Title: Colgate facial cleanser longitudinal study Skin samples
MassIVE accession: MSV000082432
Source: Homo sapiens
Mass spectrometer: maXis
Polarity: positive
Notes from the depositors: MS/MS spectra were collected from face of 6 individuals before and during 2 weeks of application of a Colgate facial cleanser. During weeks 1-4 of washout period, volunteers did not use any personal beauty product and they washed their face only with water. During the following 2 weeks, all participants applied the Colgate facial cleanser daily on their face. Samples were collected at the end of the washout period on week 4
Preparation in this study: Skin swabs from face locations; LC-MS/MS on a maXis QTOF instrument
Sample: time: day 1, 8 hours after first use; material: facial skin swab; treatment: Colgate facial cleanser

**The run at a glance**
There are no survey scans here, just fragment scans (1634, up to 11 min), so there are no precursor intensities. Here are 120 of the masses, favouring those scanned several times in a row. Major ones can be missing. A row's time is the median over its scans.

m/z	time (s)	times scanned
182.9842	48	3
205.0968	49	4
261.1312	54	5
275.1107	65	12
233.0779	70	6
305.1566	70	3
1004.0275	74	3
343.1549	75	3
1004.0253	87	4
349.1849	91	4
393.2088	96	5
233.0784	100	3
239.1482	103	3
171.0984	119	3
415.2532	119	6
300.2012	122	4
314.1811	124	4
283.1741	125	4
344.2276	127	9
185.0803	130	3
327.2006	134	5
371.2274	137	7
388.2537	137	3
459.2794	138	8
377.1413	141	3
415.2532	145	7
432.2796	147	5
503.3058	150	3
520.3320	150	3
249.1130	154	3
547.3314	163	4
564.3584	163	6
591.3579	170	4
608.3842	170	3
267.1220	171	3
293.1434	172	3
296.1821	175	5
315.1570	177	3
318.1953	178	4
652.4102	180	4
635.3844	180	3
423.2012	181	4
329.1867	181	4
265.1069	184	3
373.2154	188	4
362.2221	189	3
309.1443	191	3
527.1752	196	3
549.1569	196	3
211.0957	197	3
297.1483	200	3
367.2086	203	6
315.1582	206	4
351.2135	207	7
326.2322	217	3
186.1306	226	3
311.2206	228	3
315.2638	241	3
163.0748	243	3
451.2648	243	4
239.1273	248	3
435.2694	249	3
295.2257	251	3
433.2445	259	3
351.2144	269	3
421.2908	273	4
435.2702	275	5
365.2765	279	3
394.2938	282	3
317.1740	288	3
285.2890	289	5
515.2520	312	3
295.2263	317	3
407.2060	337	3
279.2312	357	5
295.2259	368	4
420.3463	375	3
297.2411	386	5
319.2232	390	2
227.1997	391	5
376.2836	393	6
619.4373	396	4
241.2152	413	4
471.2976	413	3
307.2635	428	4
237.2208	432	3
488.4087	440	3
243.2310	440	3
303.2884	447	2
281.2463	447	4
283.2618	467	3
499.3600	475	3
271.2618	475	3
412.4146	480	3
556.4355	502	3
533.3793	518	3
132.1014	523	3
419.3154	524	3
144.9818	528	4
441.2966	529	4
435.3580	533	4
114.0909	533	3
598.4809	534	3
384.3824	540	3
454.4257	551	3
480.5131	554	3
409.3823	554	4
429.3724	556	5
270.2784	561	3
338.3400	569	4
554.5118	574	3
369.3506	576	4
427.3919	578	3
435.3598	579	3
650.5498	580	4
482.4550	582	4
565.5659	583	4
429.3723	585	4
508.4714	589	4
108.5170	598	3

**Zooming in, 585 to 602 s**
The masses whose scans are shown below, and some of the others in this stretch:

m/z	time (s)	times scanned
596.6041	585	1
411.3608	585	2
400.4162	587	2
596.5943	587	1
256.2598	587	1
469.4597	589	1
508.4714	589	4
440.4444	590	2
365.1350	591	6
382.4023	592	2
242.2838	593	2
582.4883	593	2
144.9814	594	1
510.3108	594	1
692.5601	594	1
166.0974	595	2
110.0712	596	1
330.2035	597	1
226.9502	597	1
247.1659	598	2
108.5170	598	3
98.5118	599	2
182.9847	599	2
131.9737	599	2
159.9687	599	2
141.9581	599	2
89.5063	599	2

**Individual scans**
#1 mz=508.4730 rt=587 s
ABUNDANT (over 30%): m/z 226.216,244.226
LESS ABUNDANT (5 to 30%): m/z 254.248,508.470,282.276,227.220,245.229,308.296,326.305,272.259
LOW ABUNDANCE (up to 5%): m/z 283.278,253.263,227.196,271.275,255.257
Probably Cer 32:2;O2, C32H61NO3, as [M+H]+. Confidence 0.90.
Annotated peaks: 226.216 C14H28NO+; 244.226 C14H30NO2+; 254.248 C16H32NO+; 272.259 C16H34NO2+; 282.276 C18H36NO+; 308.296 C20H38NO+; 326.305 C20H40NO2+; 508.470 C32H62NO3+ precursor

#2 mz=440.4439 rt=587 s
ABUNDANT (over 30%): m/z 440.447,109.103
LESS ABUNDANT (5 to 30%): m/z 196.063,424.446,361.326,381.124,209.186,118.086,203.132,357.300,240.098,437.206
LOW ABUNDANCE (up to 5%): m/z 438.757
Tentative composition C28H58NO2+. A better scan would help confirm this.

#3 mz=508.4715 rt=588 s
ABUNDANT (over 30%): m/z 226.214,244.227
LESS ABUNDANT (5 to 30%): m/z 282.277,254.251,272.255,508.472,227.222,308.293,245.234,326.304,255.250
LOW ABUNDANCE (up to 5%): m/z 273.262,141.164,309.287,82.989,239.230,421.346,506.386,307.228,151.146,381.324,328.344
Tentative composition C32H62NO3+. A better scan would help confirm this. Some main peaks are unassigned, so the spectrum may be mixed.

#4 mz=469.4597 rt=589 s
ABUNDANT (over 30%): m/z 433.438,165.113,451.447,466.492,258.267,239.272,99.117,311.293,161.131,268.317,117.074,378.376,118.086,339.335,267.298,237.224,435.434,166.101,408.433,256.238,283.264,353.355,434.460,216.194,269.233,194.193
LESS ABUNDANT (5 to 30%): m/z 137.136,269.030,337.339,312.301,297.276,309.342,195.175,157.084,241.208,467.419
Tentative composition C30H61O3+. Some main peaks are unassigned, so the spectrum may be mixed.

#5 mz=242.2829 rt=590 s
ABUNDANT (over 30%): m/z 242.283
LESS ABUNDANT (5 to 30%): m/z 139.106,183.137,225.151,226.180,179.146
Tentative composition C16H36N+.

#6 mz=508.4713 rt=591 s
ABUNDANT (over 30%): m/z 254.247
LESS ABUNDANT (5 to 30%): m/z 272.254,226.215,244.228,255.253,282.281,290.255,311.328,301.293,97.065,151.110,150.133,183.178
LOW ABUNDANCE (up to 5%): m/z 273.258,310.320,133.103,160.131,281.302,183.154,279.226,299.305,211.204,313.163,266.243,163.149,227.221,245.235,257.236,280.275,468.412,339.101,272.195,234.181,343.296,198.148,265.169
Tentative composition C32H62NO3+. Confidence 0.81. Class: Sphingolipids.
Annotated peaks: 97.065 C6H9O+; 211.204 C14H27O+; 226.215 C14H28NO+; 244.228 C14H30NO2+; 254.247 C16H32NO+; 282.281 C18H36NO+; 311.328 C21H43O+

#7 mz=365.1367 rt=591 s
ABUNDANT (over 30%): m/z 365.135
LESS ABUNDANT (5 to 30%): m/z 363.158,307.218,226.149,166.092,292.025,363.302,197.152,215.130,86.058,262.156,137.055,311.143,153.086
Tentative composition C20H22NaO5+. This ion alone may not settle the call.

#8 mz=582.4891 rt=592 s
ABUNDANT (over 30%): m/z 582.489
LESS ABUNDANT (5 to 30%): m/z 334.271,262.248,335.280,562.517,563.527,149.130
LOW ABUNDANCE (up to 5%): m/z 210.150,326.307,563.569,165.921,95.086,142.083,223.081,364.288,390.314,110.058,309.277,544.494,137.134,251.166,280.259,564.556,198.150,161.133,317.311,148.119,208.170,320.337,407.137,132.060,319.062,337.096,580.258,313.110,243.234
By mass alone: 161.133 C12H17+, 95.086 C7H11+.

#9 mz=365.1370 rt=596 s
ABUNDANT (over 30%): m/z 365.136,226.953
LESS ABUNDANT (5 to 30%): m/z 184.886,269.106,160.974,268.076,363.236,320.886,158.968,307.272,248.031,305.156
Tentative composition C20H22NaO5+. This ion alone may not settle the call. Some main peaks are unassigned, so the spectrum may be mixed.

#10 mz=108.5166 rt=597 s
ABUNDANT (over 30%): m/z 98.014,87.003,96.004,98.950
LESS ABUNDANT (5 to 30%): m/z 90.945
Reads as inorganic or metal-containing ion. A better scan would help confirm this. Confidence 0.76.

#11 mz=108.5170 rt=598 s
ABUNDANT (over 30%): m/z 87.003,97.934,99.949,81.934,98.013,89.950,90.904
Reads as inorganic or metal-containing ion. A better scan would help confirm this. Confidence 0.71.

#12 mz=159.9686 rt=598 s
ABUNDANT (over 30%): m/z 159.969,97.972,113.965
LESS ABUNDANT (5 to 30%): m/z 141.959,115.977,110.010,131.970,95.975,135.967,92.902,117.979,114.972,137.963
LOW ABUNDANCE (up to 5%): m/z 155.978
Reads as inorganic or metal-containing ion. Confidence 0.80.

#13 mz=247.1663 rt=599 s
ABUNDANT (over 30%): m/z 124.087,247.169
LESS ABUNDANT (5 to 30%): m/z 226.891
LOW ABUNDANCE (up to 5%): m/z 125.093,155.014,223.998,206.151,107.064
Ion formula C12H19N6+; adduct and structure open. A better scan would help confirm this. Confidence 0.95.
Annotated peaks: 124.087 C6H10N3+; 247.169 C12H19N6+ precursor

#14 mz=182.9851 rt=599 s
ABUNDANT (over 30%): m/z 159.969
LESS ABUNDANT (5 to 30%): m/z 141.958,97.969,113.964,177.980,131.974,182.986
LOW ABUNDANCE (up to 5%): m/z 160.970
Reads as inorganic or metal-containing ion. Confidence 0.80.

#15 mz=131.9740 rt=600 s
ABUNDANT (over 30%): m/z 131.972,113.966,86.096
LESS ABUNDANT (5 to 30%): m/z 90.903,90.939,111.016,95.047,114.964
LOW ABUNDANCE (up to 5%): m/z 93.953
Reads as inorganic or metal-containing ion. Confidence 0.80.

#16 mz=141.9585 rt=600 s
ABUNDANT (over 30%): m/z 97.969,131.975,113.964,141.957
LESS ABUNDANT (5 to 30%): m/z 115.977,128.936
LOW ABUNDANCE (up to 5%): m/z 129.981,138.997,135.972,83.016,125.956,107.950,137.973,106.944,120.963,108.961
Reads as inorganic or metal-containing ion. Confidence 0.80.

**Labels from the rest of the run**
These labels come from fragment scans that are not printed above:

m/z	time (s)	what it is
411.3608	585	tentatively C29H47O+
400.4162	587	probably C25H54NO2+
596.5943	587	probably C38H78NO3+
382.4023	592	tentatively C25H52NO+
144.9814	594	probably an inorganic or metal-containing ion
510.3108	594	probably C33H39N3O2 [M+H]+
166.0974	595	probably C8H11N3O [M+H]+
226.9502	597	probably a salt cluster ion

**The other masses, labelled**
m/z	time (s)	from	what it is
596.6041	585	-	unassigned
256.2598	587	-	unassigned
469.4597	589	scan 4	tentatively C30H61O3+ (the spectrum may be mixed)
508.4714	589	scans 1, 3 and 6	likely Cer 32:2;O2, C32H61NO3 [M+H]+
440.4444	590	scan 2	tentatively C28H58NO2+
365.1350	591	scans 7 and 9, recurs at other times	tentatively C20H22NaO5+ (perhaps background, or a peak's tail)
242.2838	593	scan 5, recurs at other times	tentatively C16H36N+ (perhaps background, or a peak's tail)
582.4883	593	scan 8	unassigned
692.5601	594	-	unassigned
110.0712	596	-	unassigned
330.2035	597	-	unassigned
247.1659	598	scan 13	probably C12H19N6+
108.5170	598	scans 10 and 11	probably an inorganic or metal-containing ion
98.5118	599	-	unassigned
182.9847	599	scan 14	probably an inorganic or metal-containing ion
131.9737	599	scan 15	probably an inorganic or metal-containing ion
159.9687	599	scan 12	probably an inorganic or metal-containing ion
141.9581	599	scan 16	probably an inorganic or metal-containing ion
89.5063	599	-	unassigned